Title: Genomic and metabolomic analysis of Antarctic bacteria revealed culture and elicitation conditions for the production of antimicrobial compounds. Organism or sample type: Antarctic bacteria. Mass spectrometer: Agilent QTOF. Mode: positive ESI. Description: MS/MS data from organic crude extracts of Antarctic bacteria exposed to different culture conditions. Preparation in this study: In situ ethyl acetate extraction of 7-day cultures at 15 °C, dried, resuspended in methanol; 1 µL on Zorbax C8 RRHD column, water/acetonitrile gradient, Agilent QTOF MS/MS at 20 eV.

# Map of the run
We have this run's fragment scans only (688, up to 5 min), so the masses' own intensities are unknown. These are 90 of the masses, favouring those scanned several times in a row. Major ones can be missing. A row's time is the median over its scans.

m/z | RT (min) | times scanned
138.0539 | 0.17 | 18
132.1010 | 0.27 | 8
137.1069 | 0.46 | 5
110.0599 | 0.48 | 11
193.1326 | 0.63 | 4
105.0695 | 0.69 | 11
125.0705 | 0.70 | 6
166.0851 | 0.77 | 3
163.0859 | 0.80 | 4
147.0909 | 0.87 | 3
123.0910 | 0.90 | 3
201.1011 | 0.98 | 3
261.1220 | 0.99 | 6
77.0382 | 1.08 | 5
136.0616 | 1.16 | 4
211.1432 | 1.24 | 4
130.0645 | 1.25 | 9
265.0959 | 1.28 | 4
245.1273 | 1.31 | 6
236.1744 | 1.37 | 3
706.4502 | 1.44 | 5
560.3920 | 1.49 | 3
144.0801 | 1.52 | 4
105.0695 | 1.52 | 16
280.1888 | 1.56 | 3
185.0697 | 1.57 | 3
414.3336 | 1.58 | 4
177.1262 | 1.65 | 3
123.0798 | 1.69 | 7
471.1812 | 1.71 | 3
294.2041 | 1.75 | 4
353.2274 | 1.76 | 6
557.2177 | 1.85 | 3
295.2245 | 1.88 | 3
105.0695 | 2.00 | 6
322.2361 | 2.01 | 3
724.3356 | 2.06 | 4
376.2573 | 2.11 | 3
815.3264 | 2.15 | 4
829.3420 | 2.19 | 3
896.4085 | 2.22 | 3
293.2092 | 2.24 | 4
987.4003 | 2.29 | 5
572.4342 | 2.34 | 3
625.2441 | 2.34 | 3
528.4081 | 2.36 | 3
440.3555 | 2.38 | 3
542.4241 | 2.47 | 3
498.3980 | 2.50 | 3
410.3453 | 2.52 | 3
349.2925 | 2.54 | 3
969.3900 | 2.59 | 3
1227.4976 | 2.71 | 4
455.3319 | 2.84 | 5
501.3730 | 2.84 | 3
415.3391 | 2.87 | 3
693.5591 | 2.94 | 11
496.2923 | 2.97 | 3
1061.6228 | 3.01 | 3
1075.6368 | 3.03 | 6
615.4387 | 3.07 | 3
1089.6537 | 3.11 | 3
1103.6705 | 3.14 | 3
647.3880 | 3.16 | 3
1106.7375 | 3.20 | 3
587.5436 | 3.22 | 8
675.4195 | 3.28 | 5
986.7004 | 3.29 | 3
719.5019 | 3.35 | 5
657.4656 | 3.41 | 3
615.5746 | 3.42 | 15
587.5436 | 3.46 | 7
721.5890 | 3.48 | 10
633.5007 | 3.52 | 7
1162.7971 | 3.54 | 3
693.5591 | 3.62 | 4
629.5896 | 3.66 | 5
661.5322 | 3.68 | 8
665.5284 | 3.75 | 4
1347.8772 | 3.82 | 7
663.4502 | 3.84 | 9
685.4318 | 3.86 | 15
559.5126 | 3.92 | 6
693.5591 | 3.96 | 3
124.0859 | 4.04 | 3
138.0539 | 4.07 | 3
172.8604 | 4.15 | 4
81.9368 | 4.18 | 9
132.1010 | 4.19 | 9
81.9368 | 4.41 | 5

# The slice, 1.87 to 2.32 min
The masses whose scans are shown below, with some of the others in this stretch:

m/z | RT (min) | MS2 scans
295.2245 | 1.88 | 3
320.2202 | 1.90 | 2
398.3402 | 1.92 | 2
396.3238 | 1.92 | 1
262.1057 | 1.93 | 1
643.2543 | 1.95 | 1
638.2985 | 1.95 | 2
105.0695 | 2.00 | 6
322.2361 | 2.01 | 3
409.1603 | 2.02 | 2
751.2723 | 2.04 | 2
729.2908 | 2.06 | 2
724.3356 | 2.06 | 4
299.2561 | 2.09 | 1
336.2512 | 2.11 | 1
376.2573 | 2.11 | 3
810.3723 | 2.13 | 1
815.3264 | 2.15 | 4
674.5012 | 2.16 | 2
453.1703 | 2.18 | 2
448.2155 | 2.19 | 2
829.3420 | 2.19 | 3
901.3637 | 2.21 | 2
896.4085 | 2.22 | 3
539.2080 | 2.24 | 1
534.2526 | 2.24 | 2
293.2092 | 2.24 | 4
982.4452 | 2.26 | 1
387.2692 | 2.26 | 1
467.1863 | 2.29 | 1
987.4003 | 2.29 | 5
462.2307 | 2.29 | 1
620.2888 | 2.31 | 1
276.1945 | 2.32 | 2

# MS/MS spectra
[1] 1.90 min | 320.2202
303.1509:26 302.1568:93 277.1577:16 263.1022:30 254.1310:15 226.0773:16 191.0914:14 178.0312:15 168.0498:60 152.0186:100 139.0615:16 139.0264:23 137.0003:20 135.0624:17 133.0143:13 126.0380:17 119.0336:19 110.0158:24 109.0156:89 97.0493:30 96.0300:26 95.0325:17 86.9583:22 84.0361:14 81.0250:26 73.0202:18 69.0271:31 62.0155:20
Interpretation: Low-mass fragments fit 97.0493 C3H5N4+.

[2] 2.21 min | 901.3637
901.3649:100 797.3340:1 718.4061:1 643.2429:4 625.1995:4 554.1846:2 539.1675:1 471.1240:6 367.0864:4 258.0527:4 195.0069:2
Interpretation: [M+Na]+ of C40H62O21, probably CC(O)CC(=O)OC(C)CC(=O)OC(C)CC(=O)OC(C)CC(=O)OC(C)CC(=O)OC(C)CC(=O)OC(C)CC(=O)OC(C)CC(=O)OC(C)CC(=O)OC(C)CC(=O)O. (p = 0.71). Likely class: Carboxylic acids and derivatives. A better scan would help confirm this.
Candidates for C40H62O21 [M+Na]+, with the chance of each: CC(O)CC(=O)OC(C)CC(=O)OC(C)CC(=O)OC(C)CC(=O)OC(C)CC(=O)OC(C)CC(=O)OC(C)CC(=O)OC(C)CC(=O)OC(C)CC(=O)OC(C)CC(=O)O: 0.71 | not listed: 0.29
Fragment ions: 901.3649 C40H62NaO21+ precursor | 625.1995 C25H37O18+ | 539.1675 C23H32NaO13+

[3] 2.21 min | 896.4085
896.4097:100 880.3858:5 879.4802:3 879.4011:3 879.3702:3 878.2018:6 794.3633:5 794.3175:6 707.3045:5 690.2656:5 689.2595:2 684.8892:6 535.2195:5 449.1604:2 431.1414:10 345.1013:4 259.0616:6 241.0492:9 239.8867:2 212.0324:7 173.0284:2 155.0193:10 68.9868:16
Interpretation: Comes out with scan 2, and together they fit one molecule, C40H62O21, as [M+Na]+ there and [M+NH4]+ here. The ion is then C40H66NO21+.
Fragment ions: 896.4097 C40H66NO21+ precursor | 880.3858 C39H62NO21+ (CH4 lost) | 794.3175 C38H52NO17+ | 707.3045 C32H51O17+ | 689.2595 C31H45O17+ | 535.2195 C20H39O16+ | 345.1013 C11H21O12+ | 241.0492 C14H9O4+

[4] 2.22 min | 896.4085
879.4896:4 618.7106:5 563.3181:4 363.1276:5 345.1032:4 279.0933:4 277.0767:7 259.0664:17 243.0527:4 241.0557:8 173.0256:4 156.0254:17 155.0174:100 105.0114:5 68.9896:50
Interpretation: Comes out with scan 2, and together they fit one molecule, C40H62O21, as [M+Na]+ there and [M+NH4]+ here. [M+NH4]+ of C40H62O21; best candidate, uncertain: CC(O)CC(=O)OC(C)CC(=O)OC(C)CC(=O)OC(C)CC(=O)OC(C)CC(=O)OC(C)CC(=O)OC(C)CC(=O)OC(C)CC(=O)OC(C)CC(=O)OC(C)CC(=O)O. A better scan would help confirm this. (p = 0.69).
Candidates for C40H62O21 [M+NH4]+, with the chance of each: CC(O)CC(=O)OC(C)CC(=O)OC(C)CC(=O)OC(C)CC(=O)OC(C)CC(=O)OC(C)CC(=O)OC(C)CC(=O)OC(C)CC(=O)OC(C)CC(=O)OC(C)CC(=O)O: 0.69 | not listed: 0.31
Fragment ions: 563.3181 C31H47O9+ | 363.1276 C15H23O10+ | 277.0767 C7H17O11+ | 259.0664 C7H15O10+ | 241.0557 C7H13O9+

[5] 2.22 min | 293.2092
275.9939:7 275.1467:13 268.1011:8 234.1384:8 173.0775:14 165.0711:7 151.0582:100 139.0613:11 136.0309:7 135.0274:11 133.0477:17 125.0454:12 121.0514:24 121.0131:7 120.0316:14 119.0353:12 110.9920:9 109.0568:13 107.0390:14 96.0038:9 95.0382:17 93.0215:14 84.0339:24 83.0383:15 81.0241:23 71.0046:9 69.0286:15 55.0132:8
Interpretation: Tentative composition C18H29O3+. A better scan would help confirm this. Much of the strong signal is not assigned to this ion.

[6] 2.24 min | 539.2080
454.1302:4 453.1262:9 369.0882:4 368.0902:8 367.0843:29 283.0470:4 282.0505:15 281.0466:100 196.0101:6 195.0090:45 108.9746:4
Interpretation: [M+Na]+ of C24H36O12, probably CC1CC(=O)OC(C)CC(=O)OC(C)CC(=O)OC(C)CC(=O)OC(C)CC(=O)OC(C)CC(=O)O1. A better scan would help confirm this. (p = 0.71).
Candidates for C24H36O12 [M+Na]+, with the chance of each: CC1CC(=O)OC(C)CC(=O)OC(C)CC(=O)OC(C)CC(=O)OC(C)CC(=O)OC(C)CC(=O)O1: 0.71 | CCC1OC(=O)C(CC)OC(=O)C(CC)OC(=O)C(CC)OC(=O)C(CC)OC(=O)C(CC)OC1=O: 0.03 | not listed: 0.26

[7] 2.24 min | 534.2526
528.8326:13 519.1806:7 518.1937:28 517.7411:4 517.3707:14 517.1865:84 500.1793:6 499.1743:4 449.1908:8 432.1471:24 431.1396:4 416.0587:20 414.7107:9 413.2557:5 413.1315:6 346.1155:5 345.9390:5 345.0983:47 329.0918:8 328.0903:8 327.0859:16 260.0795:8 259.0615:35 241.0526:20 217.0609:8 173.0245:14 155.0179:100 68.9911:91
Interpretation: Appears at about the same time as scan 6, and together they fit one molecule, C24H36O12, as [M+Na]+ there and [M+NH4]+ here. That would make the ion C24H40NO12+.

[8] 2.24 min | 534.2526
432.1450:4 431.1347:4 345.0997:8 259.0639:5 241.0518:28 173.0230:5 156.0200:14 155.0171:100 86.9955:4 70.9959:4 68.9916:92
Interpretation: Comes out with scan 6, and together they fit one molecule, C24H36O12, as [M+Na]+ there and [M+NH4]+ here. The ion is then C24H40NO12+.
Fragment ions: 345.0997 C11H21O12+ | 259.0639 C7H15O10+

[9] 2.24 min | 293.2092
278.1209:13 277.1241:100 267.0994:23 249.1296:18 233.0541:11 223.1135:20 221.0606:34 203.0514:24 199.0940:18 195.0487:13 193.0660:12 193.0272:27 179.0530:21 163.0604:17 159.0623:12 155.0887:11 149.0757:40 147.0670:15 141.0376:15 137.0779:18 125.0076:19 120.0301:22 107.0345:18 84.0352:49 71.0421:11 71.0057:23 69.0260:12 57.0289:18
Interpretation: The ion is C18H29O3+. A better scan would help confirm this.

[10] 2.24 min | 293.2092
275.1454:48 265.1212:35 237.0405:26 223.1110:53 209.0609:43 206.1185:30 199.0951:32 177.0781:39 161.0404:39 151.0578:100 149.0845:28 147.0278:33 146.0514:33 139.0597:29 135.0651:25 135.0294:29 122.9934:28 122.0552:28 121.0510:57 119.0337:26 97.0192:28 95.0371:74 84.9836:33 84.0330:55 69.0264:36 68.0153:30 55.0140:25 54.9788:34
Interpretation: The ion is C18H29O3+. A better scan would help confirm this. Much of the strong signal is not assigned to this ion.

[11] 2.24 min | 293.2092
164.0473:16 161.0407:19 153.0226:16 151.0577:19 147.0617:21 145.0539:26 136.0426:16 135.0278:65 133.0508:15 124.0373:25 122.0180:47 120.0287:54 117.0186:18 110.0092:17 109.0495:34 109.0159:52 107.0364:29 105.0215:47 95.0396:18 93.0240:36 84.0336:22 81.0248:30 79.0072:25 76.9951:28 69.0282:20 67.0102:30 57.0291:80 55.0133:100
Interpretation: Tentative composition C18H29O3+. A better scan would help confirm this. Much of the strong signal is not assigned to this ion.

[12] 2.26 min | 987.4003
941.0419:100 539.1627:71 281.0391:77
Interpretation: The ion is C44H68NaO23+. A better scan would help confirm this.

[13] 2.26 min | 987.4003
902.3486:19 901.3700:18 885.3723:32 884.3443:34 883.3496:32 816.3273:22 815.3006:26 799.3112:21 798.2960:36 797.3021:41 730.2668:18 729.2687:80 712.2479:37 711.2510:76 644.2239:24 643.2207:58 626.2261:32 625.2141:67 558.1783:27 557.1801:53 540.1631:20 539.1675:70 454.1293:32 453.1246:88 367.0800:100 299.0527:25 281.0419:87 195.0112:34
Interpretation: Likely formula C44H68O23 ([M+Na]+, ion C44H68NaO23+). (p = 0.90). Likely class: Carboxylic acids and derivatives. A better scan would help confirm this.
Candidates for C44H68O23 [M+Na]+, with the chance of each: CC(O)CC(=O)OC(C)CC(=O)OC(C)CC(=O)OC(C)CC(=O)OC(C)CC(=O)OC(C)CC(=O)OC(C)CC(=O)OC(C)CC(=O)OC(C)CC(=O)OC(C)CC(=O)OC(C)CC(=O)O (in silico): 0.18 | not listed: 0.82
Fragment ions: 815.3006 C37H51O20+ | 729.2687 C26H49O23+

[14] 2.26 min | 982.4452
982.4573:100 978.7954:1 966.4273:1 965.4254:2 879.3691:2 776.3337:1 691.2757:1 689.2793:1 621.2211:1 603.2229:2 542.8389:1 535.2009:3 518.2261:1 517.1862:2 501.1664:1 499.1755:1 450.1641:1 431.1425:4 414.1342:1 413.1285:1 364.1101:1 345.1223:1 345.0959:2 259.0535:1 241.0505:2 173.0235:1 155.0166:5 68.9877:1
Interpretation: Elutes with scan 13, and the two masses fit one molecule, C44H68O23, as [M+Na]+ there and [M+NH4]+ here. The ion is then C44H72NO23+.
Fragment ions: 982.4573 C44H72NO23+ precursor | 965.4254 C44H69O23+ (NH3 lost) | 691.2757 C31H47O17+ | 689.2793 C28H49O19+ | 621.2211 C23H41O19+ | 603.2229 C27H39O15+ | 345.0959 C18H17O7+ | 241.0505 C14H9O4+

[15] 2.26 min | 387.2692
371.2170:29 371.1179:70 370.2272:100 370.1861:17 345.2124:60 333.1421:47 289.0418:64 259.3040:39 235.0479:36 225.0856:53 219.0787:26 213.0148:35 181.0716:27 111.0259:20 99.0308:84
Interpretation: Tentative composition C19H40NaO6+. This ion alone may not settle the call.

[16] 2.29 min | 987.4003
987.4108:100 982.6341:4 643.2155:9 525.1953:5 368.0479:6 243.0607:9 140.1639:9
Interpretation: Likely formula C44H68O23 ([M+Na]+, ion C44H68NaO23+). (p = 0.90). Likely class: Carboxylic acids and derivatives. A better scan would help confirm this.
Candidates for C44H68O23 [M+Na]+, with the chance of each: CC(O)CC(=O)OC(C)CC(=O)OC(C)CC(=O)OC(C)CC(=O)OC(C)CC(=O)OC(C)CC(=O)OC(C)CC(=O)OC(C)CC(=O)OC(C)CC(=O)OC(C)CC(=O)OC(C)CC(=O)O (in silico): 0.18 | not listed: 0.82
Fragment ions: 987.4108 C44H68NaO23+ precursor | 243.0607 C12H12NaO4+

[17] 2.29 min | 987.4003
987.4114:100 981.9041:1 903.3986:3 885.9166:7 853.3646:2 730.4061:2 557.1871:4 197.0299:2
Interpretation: The ion is C44H68NaO23+. A better scan would help confirm this.

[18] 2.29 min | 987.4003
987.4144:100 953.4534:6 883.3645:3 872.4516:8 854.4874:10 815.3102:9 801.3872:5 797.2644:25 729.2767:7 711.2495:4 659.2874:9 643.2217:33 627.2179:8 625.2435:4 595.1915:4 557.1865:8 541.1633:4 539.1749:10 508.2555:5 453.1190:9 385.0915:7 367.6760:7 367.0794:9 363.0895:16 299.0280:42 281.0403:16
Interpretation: Likely formula C44H68O23 ([M+Na]+, ion C44H68NaO23+). (p = 0.90). Likely class: Carboxylic acids and derivatives. A better scan would help confirm this.
Candidates for C44H68O23 [M+Na]+, with the chance of each: CC(O)CC(=O)OC(C)CC(=O)OC(C)CC(=O)OC(C)CC(=O)OC(C)CC(=O)OC(C)CC(=O)OC(C)CC(=O)OC(C)CC(=O)OC(C)CC(=O)OC(C)CC(=O)OC(C)CC(=O)O (in silico): 0.18 | not listed: 0.82
Fragment ions: 883.3645 C42H59O20+ | 627.2179 C27H40NaO15+

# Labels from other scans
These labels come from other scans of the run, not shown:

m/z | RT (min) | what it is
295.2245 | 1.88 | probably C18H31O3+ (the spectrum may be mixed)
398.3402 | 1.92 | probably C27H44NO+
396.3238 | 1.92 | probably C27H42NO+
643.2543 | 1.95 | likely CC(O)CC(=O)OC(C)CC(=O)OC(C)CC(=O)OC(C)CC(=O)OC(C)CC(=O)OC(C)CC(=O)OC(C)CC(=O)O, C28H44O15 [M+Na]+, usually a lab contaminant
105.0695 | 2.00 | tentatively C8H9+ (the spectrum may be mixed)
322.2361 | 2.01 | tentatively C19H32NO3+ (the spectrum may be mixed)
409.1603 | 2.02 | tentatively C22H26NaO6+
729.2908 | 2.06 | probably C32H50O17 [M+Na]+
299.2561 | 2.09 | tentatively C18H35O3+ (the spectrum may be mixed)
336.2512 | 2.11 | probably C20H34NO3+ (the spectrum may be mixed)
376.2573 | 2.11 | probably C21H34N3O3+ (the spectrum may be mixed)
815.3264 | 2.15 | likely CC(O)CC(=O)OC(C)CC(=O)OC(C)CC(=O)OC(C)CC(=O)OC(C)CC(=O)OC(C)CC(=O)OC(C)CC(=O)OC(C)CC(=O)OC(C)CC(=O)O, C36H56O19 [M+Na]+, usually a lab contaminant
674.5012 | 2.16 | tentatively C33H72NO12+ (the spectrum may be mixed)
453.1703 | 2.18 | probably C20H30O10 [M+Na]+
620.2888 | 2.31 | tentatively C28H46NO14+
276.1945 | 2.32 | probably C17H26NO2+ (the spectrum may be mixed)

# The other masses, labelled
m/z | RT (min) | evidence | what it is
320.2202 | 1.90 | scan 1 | unlabelled
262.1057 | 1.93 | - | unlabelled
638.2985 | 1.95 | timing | probably [M+NH4]+ of the molecule that gives 643.2543 (C28H44O15), usually a lab contaminant
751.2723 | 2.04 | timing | probably [M+2Na-H]+ of the molecule that gives 729.2908 (C32H50O17)
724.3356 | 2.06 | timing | probably [M+NH4]+ of the molecule that gives 729.2908 (C32H50O17)
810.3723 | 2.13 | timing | probably [M+NH4]+ of the molecule that gives 815.3264 (C36H56O19), usually a lab contaminant
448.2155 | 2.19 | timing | probably [M+NH4]+ of the molecule that gives 453.1703 (C20H30O10)
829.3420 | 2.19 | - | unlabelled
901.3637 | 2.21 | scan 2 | likely CC(O)CC(=O)OC(C)CC(=O)OC(C)CC(=O)OC(C)CC(=O)OC(C)CC(=O)OC(C)CC(=O)OC(C)CC(=O)OC(C)CC(=O)OC(C)CC(=O)OC(C)CC(=O)O, C40H62O21 [M+Na]+
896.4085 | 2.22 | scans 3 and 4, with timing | probably [M+NH4]+ of the molecule that gives 901.3637 (C40H62O21)
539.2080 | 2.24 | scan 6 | likely CC1CC(=O)OC(C)CC(=O)OC(C)CC(=O)OC(C)CC(=O)OC(C)CC(=O)OC(C)CC(=O)O1, C24H36O12 [M+Na]+, usually a lab contaminant
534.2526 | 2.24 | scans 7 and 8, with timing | probably [M+NH4]+ of the molecule that gives 539.2080 (C24H36O12), usually a lab contaminant
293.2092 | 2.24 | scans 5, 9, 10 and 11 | tentatively C18H29O3+ (the spectrum may be mixed)
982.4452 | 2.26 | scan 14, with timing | probably [M+NH4]+ of the molecule that gives 987.4003 (C44H68O23)
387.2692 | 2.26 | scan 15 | tentatively C19H40NaO6+
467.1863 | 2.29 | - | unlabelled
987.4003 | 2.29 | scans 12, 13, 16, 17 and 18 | probably C44H68O23 [M+Na]+
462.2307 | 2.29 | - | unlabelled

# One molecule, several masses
- At 1.95 min, 2 masses probably come from one molecule, likely CC(O)CC(=O)OC(C)CC(=O)OC(C)CC(=O)OC(C)CC(=O)OC(C)CC(=O)OC(C)CC(=O)OC(C)CC(=O)O (C28H44O15), usually a lab contaminant: 643.2543 [M+Na]+ and 638.2985 [M+NH4]+.
- At 2.06 min, 3 masses probably come from one molecule, C32H50O17: 729.2908 [M+Na]+, 724.3356 [M+NH4]+ and 751.2723 [M+2Na-H]+.
- At 2.15 min, 2 masses probably come from one molecule, likely CC(O)CC(=O)OC(C)CC(=O)OC(C)CC(=O)OC(C)CC(=O)OC(C)CC(=O)OC(C)CC(=O)OC(C)CC(=O)OC(C)CC(=O)OC(C)CC(=O)O (C36H56O19), usually a lab contaminant: 815.3264 [M+Na]+ and 810.3723 [M+NH4]+.
- At 2.18 min, 2 masses probably come from one molecule, C20H30O10: 453.1703 [M+Na]+ and 448.2155 [M+NH4]+.
- At 2.21 min, 2 masses probably come from one molecule, likely CC(O)CC(=O)OC(C)CC(=O)OC(C)CC(=O)OC(C)CC(=O)OC(C)CC(=O)OC(C)CC(=O)OC(C)CC(=O)OC(C)CC(=O)OC(C)CC(=O)OC(C)CC(=O)O (C40H62O21): 901.3637 [M+Na]+ and 896.4085 [M+NH4]+.
- At 2.24 min, 2 masses probably come from one molecule, likely CC1CC(=O)OC(C)CC(=O)OC(C)CC(=O)OC(C)CC(=O)OC(C)CC(=O)OC(C)CC(=O)O1 (C24H36O12), usually a lab contaminant: 539.2080 [M+Na]+ and 534.2526 [M+NH4]+.
- At 2.29 min, 2 masses probably come from one molecule, C44H68O23: 987.4003 [M+Na]+ and 982.4452 [M+NH4]+.